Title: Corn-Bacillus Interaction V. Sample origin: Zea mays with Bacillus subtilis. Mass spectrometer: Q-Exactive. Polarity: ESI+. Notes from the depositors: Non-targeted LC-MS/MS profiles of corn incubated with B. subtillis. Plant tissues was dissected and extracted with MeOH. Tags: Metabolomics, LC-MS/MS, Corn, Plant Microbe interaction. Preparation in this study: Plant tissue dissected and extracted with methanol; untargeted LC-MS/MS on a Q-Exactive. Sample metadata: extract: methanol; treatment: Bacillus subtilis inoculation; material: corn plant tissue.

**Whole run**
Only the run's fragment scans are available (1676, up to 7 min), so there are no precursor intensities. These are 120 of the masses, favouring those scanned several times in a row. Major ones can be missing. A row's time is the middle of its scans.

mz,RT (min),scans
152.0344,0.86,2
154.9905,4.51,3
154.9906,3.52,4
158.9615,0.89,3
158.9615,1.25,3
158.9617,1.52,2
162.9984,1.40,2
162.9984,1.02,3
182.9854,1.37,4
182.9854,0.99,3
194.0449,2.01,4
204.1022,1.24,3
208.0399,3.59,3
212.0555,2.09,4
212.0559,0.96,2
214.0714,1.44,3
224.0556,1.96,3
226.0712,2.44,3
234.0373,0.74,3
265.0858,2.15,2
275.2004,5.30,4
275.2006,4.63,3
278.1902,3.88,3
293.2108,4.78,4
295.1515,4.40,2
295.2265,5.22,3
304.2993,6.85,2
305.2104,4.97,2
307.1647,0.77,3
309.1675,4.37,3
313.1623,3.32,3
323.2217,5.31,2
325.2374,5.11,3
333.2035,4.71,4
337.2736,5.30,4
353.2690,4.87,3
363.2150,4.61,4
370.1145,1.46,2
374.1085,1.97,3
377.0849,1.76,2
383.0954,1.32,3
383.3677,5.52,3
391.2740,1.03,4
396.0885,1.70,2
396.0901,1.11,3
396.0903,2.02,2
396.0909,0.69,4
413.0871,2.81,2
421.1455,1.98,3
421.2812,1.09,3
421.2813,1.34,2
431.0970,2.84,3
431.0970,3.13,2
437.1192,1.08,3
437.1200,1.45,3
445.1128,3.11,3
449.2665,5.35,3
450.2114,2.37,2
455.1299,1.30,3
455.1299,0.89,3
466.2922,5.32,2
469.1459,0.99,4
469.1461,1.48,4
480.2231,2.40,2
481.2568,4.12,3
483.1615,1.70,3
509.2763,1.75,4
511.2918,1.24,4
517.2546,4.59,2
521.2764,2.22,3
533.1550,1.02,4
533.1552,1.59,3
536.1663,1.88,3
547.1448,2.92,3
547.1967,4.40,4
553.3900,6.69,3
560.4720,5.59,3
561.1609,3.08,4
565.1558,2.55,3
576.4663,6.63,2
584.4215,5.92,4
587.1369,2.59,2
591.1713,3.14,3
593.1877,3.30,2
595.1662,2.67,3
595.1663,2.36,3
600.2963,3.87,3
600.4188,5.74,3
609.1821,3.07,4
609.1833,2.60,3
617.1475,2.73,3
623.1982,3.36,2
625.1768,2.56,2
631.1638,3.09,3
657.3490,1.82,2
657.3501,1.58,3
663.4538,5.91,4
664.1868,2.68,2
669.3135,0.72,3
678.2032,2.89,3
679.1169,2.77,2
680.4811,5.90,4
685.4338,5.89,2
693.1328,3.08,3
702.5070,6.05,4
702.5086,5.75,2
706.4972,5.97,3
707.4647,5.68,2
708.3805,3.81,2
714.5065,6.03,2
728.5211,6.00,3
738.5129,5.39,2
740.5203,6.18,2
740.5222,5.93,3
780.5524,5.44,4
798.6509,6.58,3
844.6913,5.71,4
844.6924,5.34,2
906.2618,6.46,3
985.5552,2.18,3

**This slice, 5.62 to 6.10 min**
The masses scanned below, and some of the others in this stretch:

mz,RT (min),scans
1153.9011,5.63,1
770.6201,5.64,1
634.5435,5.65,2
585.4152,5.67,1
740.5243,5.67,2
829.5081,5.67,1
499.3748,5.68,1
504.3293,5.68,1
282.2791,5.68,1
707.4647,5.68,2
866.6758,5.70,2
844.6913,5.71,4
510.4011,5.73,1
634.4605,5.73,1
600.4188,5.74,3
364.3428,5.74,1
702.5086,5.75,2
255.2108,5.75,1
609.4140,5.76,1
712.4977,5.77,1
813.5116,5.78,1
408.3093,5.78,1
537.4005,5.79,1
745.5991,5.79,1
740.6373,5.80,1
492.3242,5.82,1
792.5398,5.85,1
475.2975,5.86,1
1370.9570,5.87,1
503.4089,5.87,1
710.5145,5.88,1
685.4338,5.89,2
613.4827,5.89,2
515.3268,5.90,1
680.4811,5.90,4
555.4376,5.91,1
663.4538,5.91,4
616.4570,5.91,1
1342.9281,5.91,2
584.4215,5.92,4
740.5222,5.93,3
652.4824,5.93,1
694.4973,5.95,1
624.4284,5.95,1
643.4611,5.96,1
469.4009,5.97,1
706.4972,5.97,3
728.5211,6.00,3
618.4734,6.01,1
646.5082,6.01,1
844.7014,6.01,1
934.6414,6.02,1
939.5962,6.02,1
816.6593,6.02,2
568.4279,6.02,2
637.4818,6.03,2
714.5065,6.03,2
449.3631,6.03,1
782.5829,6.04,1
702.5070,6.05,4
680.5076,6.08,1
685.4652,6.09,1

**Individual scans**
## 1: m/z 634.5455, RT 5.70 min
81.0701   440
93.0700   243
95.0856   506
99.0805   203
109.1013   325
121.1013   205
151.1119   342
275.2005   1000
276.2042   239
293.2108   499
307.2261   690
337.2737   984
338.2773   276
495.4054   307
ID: By mass alone: 151.1119 C10H15O+, 121.1013 C9H13+, 109.1013 C8H13+, 95.0856 C7H11+, 93.0700 C7H9+, 81.0701 C6H9+.

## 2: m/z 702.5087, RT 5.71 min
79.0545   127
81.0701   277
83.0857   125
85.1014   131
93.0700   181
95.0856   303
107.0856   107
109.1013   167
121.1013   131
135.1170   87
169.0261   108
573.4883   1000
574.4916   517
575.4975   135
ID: Tentative composition C38H73NO8P+.
Chance of each structure for C38H69O8P [M+NH4]+:
  CCC=CCC=CCC=CCCCCCCCC(=O)OC(COC(=O)CCCCCCCCCCCCCCC)COP(=O)(O)OC: 0.13
  not listed: 0.87
Fragment ions:
  79.0545 C6H7+
  81.0701 C6H9+
  83.0857 C6H11+
  85.1014 C6H13+
  93.0700 C7H9+
  95.0856 C7H11+
  107.0856 C8H11+
  109.1013 C8H13+
  121.1013 C9H13+
  135.1170 C10H15+
  169.0261 C4H10O5P+
  573.4883 C37H65O4+

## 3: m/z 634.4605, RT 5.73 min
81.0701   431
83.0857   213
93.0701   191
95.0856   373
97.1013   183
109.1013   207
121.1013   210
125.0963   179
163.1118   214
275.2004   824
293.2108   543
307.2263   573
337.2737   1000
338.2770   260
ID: By mass alone: 125.0963 C8H13O+, 121.1013 C9H13+, 109.1013 C8H13+, 97.1013 C7H13+, 95.0856 C7H11+, 93.0701 C7H9+, 83.0857 C6H11+, 81.0701 C6H9+.

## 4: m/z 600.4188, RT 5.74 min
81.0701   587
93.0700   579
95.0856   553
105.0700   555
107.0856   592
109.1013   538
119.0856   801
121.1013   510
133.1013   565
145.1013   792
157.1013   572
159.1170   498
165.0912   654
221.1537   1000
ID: By mass alone: 159.1170 C12H15+, 157.1013 C12H13+, 145.1013 C11H13+, 133.1013 C10H13+, 121.1013 C9H13+, 119.0856 C9H11+, 109.1013 C8H13+, 107.0856 C8H11+, 105.0700 C8H9+, 95.0856 C7H11+, 93.0700 C7H9+, 81.0701 C6H9+. Tentative formulas, best first: C36H59NO4P+, score 0.17.

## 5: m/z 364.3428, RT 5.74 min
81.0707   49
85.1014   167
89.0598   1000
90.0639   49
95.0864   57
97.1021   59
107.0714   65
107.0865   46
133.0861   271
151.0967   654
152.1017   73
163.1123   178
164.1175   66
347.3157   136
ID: [M+NH4]+ of C20H42O4; a weak lead is 2-[2-(2-tetradecoxyethoxy)ethoxy]ethanol, CCCCCCCCCCCCCCOCCOCCOCCO or something close to it. Class: Organooxygen compounds.
Fragment ions:
  81.0707 C6H9+
  85.1014 C6H13+
  95.0864 C7H11+
  97.1021 C7H13+
  107.0865 C8H11+
  151.0967 C6H15O4+
  347.3157 C20H43O4+ (loss of NH3)

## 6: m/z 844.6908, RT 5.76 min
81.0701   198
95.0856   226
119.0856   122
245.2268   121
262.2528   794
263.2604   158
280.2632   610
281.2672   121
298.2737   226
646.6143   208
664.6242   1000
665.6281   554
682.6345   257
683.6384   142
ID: A weak lead: HexCer 42:1;O4, C48H93NO10, [M+H]+.
Fragment ions:
  81.0701 C6H9+
  95.0856 C7H11+
  119.0856 C9H11+
  245.2268 C18H29+
  262.2528 C18H32N+
  280.2632 C18H34NO+
  298.2737 C18H36NO2+
  646.6143 C42H80NO3+ (loss of C6H14O7)
  664.6242 C42H82NO4+ (loss of C6H12O6)
  682.6345 C42H84NO5+ (loss of C6H10O5)

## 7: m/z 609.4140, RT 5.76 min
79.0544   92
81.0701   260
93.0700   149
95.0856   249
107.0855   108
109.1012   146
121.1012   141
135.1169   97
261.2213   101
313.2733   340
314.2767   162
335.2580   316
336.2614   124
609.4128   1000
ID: Ion C31H62O9P+, likely [M+H]+ of C31H61O9P; structure open. A better scan would help confirm this.
Chance of each structure for C31H61O9P [M+H]+:
  CCCCCCCCCCCCCCCC(=O)OCC(COP(=O)(O)OC)OC(=O)CCCCCCCCCCO (in silico): 0.13
  not listed: 0.87
Fragment ions:
  79.0544 C6H7+
  81.0701 C6H9+
  93.0700 C7H9+
  95.0856 C7H11+
  107.0855 C8H11+
  109.1012 C8H13+
  121.1012 C9H13+
  135.1169 C10H15+
  261.2213 C18H29O+
  313.2733 C19H37O3+
  609.4128 C31H62O9P+ (precursor)

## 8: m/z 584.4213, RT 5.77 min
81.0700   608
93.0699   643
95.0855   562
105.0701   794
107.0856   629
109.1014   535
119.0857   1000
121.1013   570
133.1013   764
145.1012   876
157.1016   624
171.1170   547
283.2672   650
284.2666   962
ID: By mass alone: 171.1170 C13H15+, 157.1016 C12H13+, 145.1012 C11H13+, 133.1013 C10H13+, 121.1013 C9H13+, 119.0857 C9H11+, 109.1014 C8H13+, 107.0856 C8H11+, 105.0701 C8H9+, 95.0855 C7H11+, 93.0699 C7H9+, 81.0700 C6H9+.

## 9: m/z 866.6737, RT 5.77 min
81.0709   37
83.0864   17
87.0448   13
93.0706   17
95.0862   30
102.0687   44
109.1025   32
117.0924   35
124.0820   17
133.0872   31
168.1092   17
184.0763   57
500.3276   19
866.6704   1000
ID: Appears at about the same time as scan 6, and the two masses fit one molecule, C48H93NO10, as [M+H]+ there and [M+Na]+ here. From this scan alone: By mass alone: 95.0862 C7H11+, 93.0706 C7H9+, 87.0448 C4H7O2+, 83.0864 C6H11+.

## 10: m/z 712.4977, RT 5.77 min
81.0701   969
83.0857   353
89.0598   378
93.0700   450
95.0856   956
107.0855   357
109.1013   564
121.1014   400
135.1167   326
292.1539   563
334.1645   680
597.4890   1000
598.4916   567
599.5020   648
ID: Tentative composition C40H72O8P+. What was isolated is the M+1 isotope of that ion.

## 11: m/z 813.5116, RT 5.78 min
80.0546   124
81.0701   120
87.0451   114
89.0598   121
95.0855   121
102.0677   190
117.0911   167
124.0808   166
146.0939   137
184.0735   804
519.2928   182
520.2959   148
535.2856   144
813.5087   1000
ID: By mass alone: 95.0855 C7H11+, 89.0598 C4H9O2+, 81.0701 C6H9+. Possible markers: 89.0598 (polyethylene glycol unit).

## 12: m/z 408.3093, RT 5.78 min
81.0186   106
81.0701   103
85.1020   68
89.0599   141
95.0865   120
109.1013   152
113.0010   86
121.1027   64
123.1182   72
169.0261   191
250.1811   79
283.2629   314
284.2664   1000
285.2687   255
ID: By mass alone: 109.1013 C8H13+, 95.0865 C7H11+, 89.0599 C4H9O2+, 85.1020 C6H13+, 81.0701 C6H9+.

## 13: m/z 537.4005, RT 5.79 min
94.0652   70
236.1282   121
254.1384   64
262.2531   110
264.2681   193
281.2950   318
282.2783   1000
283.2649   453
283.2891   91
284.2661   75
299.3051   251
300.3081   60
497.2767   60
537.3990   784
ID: By mass alone: 94.0652 C6H8N+.

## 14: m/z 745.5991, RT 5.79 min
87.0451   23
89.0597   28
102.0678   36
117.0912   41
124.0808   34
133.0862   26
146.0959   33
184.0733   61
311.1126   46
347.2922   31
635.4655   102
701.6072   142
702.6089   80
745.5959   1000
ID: Precursor loses CO2 to 701.6072. By mass alone: 146.0959 C10H12N+, 133.0862 C6H13O3+, 117.0912 C6H13O2+, 89.0597 C4H9O2+. Possible markers: 133.0862 (polyethylene glycol unit), 89.0597 (polyethylene glycol unit).

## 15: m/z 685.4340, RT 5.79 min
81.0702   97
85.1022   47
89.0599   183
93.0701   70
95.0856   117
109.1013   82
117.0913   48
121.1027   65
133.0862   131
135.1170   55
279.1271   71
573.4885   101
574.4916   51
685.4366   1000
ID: Tentative composition C42H63NaO4P+. This ion alone may not settle the call.

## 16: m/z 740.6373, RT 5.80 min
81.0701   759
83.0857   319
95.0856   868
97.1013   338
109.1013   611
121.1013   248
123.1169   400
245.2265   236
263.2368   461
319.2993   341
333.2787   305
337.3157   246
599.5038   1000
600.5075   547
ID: Tentative composition C44H86NO7+.
Fragment ions:
  81.0701 C6H9+
  83.0857 C6H11+
  95.0856 C7H11+
  97.1013 C7H13+
  109.1013 C8H13+
  121.1013 C9H13+
  123.1169 C9H15+
  245.2265 C18H29+
  263.2368 C18H31O+
  319.2993 C22H39O+
  333.2787 C22H37O2+

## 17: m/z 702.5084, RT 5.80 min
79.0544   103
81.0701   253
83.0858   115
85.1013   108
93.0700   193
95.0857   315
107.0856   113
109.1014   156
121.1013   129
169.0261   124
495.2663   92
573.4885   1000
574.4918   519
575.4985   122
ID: Tentative composition C38H73NO8P+.
Chance of each structure for C38H69O8P [M+NH4]+:
  CCC=CCC=CCC=CCCCCCCCC(=O)OC(COC(=O)CCCCCCCCCCCCCCC)COP(=O)(O)OC: 0.13
  not listed: 0.87
Fragment ions:
  79.0544 C6H7+
  81.0701 C6H9+
  83.0858 C6H11+
  85.1013 C6H13+
  93.0700 C7H9+
  95.0857 C7H11+
  107.0856 C8H11+
  109.1014 C8H13+
  121.1013 C9H13+
  169.0261 C4H10O5P+
  573.4885 C37H65O4+

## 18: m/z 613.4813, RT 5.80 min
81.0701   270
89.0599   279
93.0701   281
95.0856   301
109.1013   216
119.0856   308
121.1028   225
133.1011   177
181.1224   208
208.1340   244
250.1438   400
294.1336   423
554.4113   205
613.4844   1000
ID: Tentative composition C39H65O5+.

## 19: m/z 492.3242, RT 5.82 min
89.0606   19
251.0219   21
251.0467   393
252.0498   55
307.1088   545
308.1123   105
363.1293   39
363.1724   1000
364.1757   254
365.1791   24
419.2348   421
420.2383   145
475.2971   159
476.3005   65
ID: [M+NH4]+ of C28H43O4P; best candidate, uncertain: bis(2,4-ditert-butylphenyl) hydrogen phosphate, CC(C)(C)c1ccc(OP(=O)(O)Oc2ccc(C(C)(C)C)cc2C(C)(C)C)c(C(C)(C)C)c1. Class: Organic phosphoric acids and derivatives.
Chance of each structure for C28H43O4P [M+NH4]+:
  bis(2,4-ditert-butylphenyl) hydrogen phosphate, CC(C)(C)c1ccc(OP(=O)(O)Oc2ccc(C(C)(C)C)cc2C(C)(C)C)c(C(C)(C)C)c1: 0.63
  bis(2,6-ditert-butylphenyl) hydrogen phosphate, CC(C)(C)c1cccc(C(C)(C)C)c1OP(=O)(O)Oc1c(C(C)(C)C)cccc1C(C)(C)C: 0.04
  bis(3,5-ditert-butylphenyl) hydrogen phosphate, CC(C)(C)c1cc(OP(=O)(O)Oc2cc(C(C)(C)C)cc(C(C)(C)C)c2)cc(C(C)(C)C)c1: 0.03
  not listed: 0.30
Fragment ions:
  251.0467 C12H12O4P+
  307.1088 C16H20O4P+ (loss of C12H27N)
  363.1724 C20H28O4P+ (loss of C8H19N)
  419.2348 C24H36O4P+ (loss of C4H11N)
  475.2971 C28H44O4P+ (loss of NH3)

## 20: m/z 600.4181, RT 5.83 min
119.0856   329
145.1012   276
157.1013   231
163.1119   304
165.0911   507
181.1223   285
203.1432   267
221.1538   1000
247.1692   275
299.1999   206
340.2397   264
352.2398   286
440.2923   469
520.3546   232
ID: By mass alone: 157.1013 C12H13+, 145.1012 C11H13+, 119.0856 C9H11+. Tentative formulas, best first: C36H59NO4P+, score 0.20.

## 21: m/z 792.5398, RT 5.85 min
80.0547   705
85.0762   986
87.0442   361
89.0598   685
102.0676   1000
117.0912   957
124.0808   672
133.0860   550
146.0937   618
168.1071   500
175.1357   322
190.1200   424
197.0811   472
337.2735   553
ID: By mass alone: 117.0912 C6H13O2+, 89.0598 C4H9O2+, 87.0442 C4H7O2+, 85.0762 C4H9N2+. Possible markers: 89.0598 (polyethylene glycol unit).

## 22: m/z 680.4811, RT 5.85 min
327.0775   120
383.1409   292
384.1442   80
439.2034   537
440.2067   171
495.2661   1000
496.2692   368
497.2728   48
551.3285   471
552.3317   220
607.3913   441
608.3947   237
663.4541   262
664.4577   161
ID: Likely Tris(2,4-di-tert-butylphenyl)phosphate, CC(C)(C)c1ccc(OP(=O)(Oc2ccc(C(C)(C)C)cc2C(C)(C)C)Oc2ccc(C(C)(C)C)cc2C(C)(C)C)c(C(C)(C)C)c1 (C42H63O4P, [M+NH4]+).
Chance of each structure for C42H63O4P [M+NH4]+:
  Tris(2,4-di-tert-butylphenyl)phosphate, CC(C)(C)c1ccc(OP(=O)(Oc2ccc(C(C)(C)C)cc2C(C)(C)C)Oc2ccc(C(C)(C)C)cc2C(C)(C)C)c(C(C)(C)C)c1: 0.86
  not listed: 0.14
Fragment ions:
  327.0775 C18H16O4P+
  383.1409 C22H24O4P+
  439.2034 C26H32O4P+
  495.2661 C30H40O4P+ (loss of C12H27N)
  551.3285 C34H48O4P+ (loss of C8H19N)
  607.3913 C38H56O4P+ (loss of C4H11N)
  663.4541 C42H64O4P+ (loss of NH3)

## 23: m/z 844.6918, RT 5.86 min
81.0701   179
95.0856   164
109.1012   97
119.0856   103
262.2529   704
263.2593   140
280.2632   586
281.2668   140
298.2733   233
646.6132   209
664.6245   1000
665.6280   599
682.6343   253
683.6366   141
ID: A weak lead: HexCer 42:1;O4, C48H93NO10, [M+H]+.
Fragment ions:
  81.0701 C6H9+
  95.0856 C7H11+
  109.1012 C8H13+
  119.0856 C9H11+
  262.2529 C18H32N+
  280.2632 C18H34NO+
  298.2733 C18H36NO2+
  646.6132 C42H80NO3+ (loss of C6H14O7)
  664.6245 C42H82NO4+ (loss of C6H12O6)
  682.6343 C42H84NO5+ (loss of C6H10O5)
  683.6366 C46H83O3+

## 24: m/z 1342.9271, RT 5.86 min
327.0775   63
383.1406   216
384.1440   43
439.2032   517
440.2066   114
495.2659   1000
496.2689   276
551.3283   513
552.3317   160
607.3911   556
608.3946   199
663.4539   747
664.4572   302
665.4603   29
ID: Appears at about the same time as scan 22, and the two masses fit one molecule, C42H63O4P, as [M+NH4]+ there and [2M+NH4]+ here. The ion is then C84H130NO8P2+.

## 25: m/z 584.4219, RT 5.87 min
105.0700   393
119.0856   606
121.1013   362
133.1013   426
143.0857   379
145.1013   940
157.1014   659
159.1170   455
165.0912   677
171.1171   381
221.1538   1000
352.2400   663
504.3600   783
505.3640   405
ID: By mass alone: 171.1171 C13H15+, 159.1170 C12H15+, 157.1014 C12H13+, 145.1013 C11H13+, 143.0857 C11H11+, 133.1013 C10H13+, 121.1013 C9H13+, 119.0856 C9H11+, 105.0700 C8H9+. Tentative formulas, best first: C38H54N3O2+, score 0.11.

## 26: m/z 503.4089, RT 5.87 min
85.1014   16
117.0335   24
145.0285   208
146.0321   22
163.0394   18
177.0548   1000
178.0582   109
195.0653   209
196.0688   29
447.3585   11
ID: Composition C32H55O4+; not identified further. Class: Cinnamic acids and derivatives.
Fragment ions:
  145.0285 C9H5O2+
  177.0548 C10H9O3+
  195.0653 C10H11O4+

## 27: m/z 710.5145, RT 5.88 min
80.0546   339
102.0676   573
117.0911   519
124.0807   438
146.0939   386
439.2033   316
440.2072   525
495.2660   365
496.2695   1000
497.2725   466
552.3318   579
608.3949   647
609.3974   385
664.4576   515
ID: Tentative composition C40H73NO7P+. This ion alone may not settle the call.

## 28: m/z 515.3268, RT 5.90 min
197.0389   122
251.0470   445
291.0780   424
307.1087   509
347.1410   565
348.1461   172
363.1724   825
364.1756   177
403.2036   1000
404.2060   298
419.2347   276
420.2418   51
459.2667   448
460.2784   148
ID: Ion C31H48O4P+, likely [M+H]+ of C31H47O4P; structure open.
Chance of each structure for C31H47O4P [M+H]+:
  C=C(C)OP(=O)(Oc1ccc(C(C)(C)C)cc1C(C)(C)C)Oc1ccc(C(C)(C)C)cc1C(C)(C)C (in silico): 0.15
  CC=COP(=O)(Oc1ccc(C(C)(C)C)cc1C(C)(C)C)Oc1ccc(C(C)(C)C)cc1C(C)(C)C (in silico): 0.03
  not listed: 0.82
Fragment ions:
  251.0470 C12H12O4P+
  291.0780 C15H16O4P+
  307.1087 C16H20O4P+
  347.1410 C19H24O4P+ (loss of C12H24)
  363.1724 C20H28O4P+ (loss of C11H20)
  403.2036 C23H32O4P+ (loss of C8H16)
  419.2347 C24H36O4P+ (loss of C7H12)
  459.2667 C27H40O4P+ (loss of C4H8)

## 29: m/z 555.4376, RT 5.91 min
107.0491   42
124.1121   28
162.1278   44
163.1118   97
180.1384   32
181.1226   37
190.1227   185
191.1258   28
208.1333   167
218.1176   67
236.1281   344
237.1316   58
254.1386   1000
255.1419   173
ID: Tentative composition C31H59N2O6+.
Fragment ions:
  107.0491 C7H7O+
  162.1278 C11H16N+
  163.1118 C11H15O+
  190.1227 C12H16NO+
  208.1333 C12H18NO2+
  218.1176 C13H16NO2+
  236.1281 C13H18NO3+
  254.1386 C13H20NO4+

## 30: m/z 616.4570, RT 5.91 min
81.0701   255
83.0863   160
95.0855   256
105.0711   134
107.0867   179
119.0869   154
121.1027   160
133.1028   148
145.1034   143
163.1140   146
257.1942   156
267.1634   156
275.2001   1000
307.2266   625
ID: By mass alone: 95.0855 C7H11+, 83.0863 C6H11+, 81.0701 C6H9+.

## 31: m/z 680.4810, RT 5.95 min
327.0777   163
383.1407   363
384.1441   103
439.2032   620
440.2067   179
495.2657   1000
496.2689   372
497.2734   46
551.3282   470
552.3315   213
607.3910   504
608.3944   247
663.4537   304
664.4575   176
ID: Likely Tris(2,4-di-tert-butylphenyl)phosphate, CC(C)(C)c1ccc(OP(=O)(Oc2ccc(C(C)(C)C)cc2C(C)(C)C)Oc2ccc(C(C)(C)C)cc2C(C)(C)C)c(C(C)(C)C)c1 (C42H63O4P, [M+NH4]+). Class: Organic phosphoric acids and derivatives.
Chance of each structure for C42H63O4P [M+NH4]+:
  Tris(2,4-di-tert-butylphenyl)phosphate, CC(C)(C)c1ccc(OP(=O)(Oc2ccc(C(C)(C)C)cc2C(C)(C)C)Oc2ccc(C(C)(C)C)cc2C(C)(C)C)c(C(C)(C)C)c1: 0.86
  not listed: 0.14
Fragment ions:
  327.0777 C18H16O4P+
  383.1407 C22H24O4P+
  439.2032 C26H32O4P+
  495.2657 C30H40O4P+ (loss of C12H27N)
  551.3282 C34H48O4P+ (loss of C8H19N)
  607.3910 C38H56O4P+ (loss of C4H11N)
  663.4537 C42H64O4P+ (loss of NH3)

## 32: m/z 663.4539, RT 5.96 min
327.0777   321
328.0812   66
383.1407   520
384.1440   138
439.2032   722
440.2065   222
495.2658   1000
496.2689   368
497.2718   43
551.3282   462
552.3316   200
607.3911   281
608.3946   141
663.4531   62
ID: Elutes with scan 22, and the two masses fit one molecule, C42H63O4P, as [M+NH4]+ there and [M+H]+ here. Tris(2,4-di-tert-butylphenyl)phosphate, C42H63O4P, [M+H]+, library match (level 2). SMILES CC(C)(C)c1ccc(OP(=O)(Oc2ccc(C(C)(C)C)cc2C(C)(C)C)Oc2ccc(C(C)(C)C)cc2C(C)(C)C)c(C(C)(C)C)c1 Regioisomers cannot be ruled out by MS2. Compound class: Organic acids and derivatives / Organic phosphoric acids and derivatives.
Fragment ions:
  327.0777 C18H16O4P+
  383.1407 C22H24O4P+
  439.2032 C26H32O4P+
  495.2658 C30H40O4P+ (loss of C12H24)
  551.3282 C34H48O4P+ (loss of C8H16)
  607.3911 C38H56O4P+ (loss of C4H8)
  663.4531 C42H64O4P+ (precursor)

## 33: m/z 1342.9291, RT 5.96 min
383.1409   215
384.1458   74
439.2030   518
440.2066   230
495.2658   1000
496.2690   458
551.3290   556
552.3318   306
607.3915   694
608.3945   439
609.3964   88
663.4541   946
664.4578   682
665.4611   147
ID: Elutes with scan 22, and the two masses fit one molecule, C42H63O4P, as [M+NH4]+ there and [2M+NH4]+ here. The ion is then C84H130NO8P2+.

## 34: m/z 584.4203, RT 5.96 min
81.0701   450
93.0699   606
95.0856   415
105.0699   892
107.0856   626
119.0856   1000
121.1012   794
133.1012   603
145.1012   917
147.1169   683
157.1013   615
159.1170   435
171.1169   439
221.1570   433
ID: By mass alone: 171.1169 C13H15+, 159.1170 C12H15+, 157.1013 C12H13+, 147.1169 C11H15+, 145.1012 C11H13+, 133.1012 C10H13+, 121.1012 C9H13+, 119.0856 C9H11+, 107.0856 C8H11+, 105.0699 C8H9+, 95.0856 C7H11+, 93.0699 C7H9+, 81.0701 C6H9+.

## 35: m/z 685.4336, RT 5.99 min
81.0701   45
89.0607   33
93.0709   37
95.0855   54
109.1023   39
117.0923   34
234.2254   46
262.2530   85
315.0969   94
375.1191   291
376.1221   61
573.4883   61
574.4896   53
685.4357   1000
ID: By mass alone: 95.0855 C7H11+, 89.0607 C4H9O2+, 81.0701 C6H9+.

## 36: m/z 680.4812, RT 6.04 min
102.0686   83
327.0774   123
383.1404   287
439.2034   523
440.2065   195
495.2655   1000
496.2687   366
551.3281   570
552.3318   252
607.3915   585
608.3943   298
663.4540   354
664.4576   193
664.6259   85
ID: Likely Tris(2,4-di-tert-butylphenyl)phosphate, CC(C)(C)c1ccc(OP(=O)(Oc2ccc(C(C)(C)C)cc2C(C)(C)C)Oc2ccc(C(C)(C)C)cc2C(C)(C)C)c(C(C)(C)C)c1 (C42H63O4P, [M+NH4]+). Class: Organic phosphoric acids and derivatives.
Chance of each structure for C42H63O4P [M+NH4]+:
  Tris(2,4-di-tert-butylphenyl)phosphate, CC(C)(C)c1ccc(OP(=O)(Oc2ccc(C(C)(C)C)cc2C(C)(C)C)Oc2ccc(C(C)(C)C)cc2C(C)(C)C)c(C(C)(C)C)c1: 0.83
  not listed: 0.17
Fragment ions:
  327.0774 C18H16O4P+
  383.1404 C22H24O4P+
  439.2034 C26H32O4P+
  495.2655 C30H40O4P+ (loss of C12H27N)
  551.3281 C34H48O4P+ (loss of C8H19N)
  607.3915 C38H56O4P+ (loss of C4H11N)
  663.4540 C42H64O4P+ (loss of NH3)

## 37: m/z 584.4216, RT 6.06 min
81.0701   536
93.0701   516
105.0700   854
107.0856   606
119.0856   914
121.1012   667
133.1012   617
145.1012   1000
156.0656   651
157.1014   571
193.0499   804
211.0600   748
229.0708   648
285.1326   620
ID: By mass alone: 157.1014 C12H13+, 145.1012 C11H13+, 133.1012 C10H13+, 121.1012 C9H13+, 119.0856 C9H11+, 107.0856 C8H11+, 105.0700 C8H9+, 93.0701 C7H9+, 81.0701 C6H9+.

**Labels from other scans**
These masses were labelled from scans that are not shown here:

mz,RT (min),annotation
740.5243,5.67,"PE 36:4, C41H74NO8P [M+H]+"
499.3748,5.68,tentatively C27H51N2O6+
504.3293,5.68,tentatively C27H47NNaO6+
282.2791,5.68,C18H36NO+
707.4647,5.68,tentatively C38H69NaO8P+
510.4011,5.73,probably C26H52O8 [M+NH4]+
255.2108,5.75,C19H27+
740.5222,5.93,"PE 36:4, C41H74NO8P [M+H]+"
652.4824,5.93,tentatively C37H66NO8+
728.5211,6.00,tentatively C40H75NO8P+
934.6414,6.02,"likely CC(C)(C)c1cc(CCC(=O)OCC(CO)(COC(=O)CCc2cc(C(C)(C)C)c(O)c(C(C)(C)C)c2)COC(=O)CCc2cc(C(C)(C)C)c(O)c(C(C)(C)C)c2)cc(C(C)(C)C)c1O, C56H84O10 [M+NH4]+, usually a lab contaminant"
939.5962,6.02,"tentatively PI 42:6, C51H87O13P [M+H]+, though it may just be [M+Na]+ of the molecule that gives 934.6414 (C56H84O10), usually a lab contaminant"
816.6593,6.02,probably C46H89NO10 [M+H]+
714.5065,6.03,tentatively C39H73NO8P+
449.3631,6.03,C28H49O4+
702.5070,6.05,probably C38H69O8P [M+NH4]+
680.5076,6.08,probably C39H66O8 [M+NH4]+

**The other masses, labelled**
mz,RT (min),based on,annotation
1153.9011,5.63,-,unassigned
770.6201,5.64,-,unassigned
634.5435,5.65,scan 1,unassigned
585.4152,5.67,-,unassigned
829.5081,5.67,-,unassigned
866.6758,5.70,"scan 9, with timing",probably [M+Na]+ of the molecule that gives 844.6913 (tentatively HexCer 42:1;O4)
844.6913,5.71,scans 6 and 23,"tentatively HexCer 42:1;O4, C48H93NO10 [M+H]+"
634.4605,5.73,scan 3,unassigned
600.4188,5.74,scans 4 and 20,unassigned
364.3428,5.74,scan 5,"tentatively 2-[2-(2-tetradecoxyethoxy)ethoxy]ethanol or an isomer, C20H42O4 [M+NH4]+, usually a lab contaminant"
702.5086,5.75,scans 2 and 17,tentatively C38H73NO8P+
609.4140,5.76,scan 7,probably C31H61O9P [M+H]+
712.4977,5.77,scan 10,perhaps an isotope peak of C40H72O8P+
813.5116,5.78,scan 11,unassigned
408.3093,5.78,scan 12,unassigned
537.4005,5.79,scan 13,unassigned
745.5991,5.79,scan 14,unassigned
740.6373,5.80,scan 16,tentatively C44H86NO7+
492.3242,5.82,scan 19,"tentatively bis(2,4-ditert-butylphenyl) hydrogen phosphate, C28H43O4P [M+NH4]+, usually a lab contaminant"
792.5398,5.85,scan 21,unassigned
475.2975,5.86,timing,"probably [M+H]+ of the molecule that gives 492.3242 (C28H43O4P), usually a lab contaminant"
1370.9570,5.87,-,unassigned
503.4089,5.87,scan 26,C32H55O4+
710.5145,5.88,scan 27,tentatively C40H73NO7P+
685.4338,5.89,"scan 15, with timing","probably [M+Na]+ of the molecule that gives 663.4538 (putatively Tris(2,4-di-tert-butylphenyl)phosphate), usually a lab contaminant"
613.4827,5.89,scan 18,tentatively C39H65O5+
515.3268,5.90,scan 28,probably C31H47O4P [M+H]+
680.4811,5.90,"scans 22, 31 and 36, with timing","probably [M+NH4]+ of the molecule that gives 663.4538 (putatively Tris(2,4-di-tert-butylphenyl)phosphate), usually a lab contaminant"
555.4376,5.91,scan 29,tentatively C31H59N2O6+
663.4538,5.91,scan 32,"putatively Tris(2,4-di-tert-butylphenyl)phosphate, C42H63O4P [M+H]+, usually a lab contaminant"
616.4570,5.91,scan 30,unassigned
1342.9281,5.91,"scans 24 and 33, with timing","probably [2M+NH4]+ of the molecule that gives 663.4538 (putatively Tris(2,4-di-tert-butylphenyl)phosphate), usually a lab contaminant"
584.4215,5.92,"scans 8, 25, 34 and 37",unassigned
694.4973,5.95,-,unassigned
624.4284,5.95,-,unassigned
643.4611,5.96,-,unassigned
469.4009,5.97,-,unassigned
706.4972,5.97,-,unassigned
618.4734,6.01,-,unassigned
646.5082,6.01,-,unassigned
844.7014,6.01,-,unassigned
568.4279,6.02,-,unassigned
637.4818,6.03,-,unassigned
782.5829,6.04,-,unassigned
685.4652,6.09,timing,probably [M+Na]+ of the molecule that gives 680.5076 (C39H66O8)

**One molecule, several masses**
- At 5.71 min, 2 masses probably come from one molecule, tentatively HexCer 42:1;O4 (C48H93NO10): 844.6913 [M+H]+ and 866.6758 [M+Na]+.
- At 5.82 min, 2 masses probably come from one molecule, tentatively bis(2,4-ditert-butylphenyl) hydrogen phosphate (C28H43O4P), usually a lab contaminant: 492.3242 [M+NH4]+ and 475.2975 [M+H]+.
- At 5.91 min, 4 masses probably come from one molecule, putatively Tris(2,4-di-tert-butylphenyl)phosphate (C42H63O4P), usually a lab contaminant: 663.4538 [M+H]+, 685.4338 [M+Na]+, 680.4811 [M+NH4]+ and 1342.9281 [2M+NH4]+.
- At 6.08 min, 2 masses probably come from one molecule, C39H66O8: 680.5076 [M+NH4]+ and 685.4652 [M+Na]+.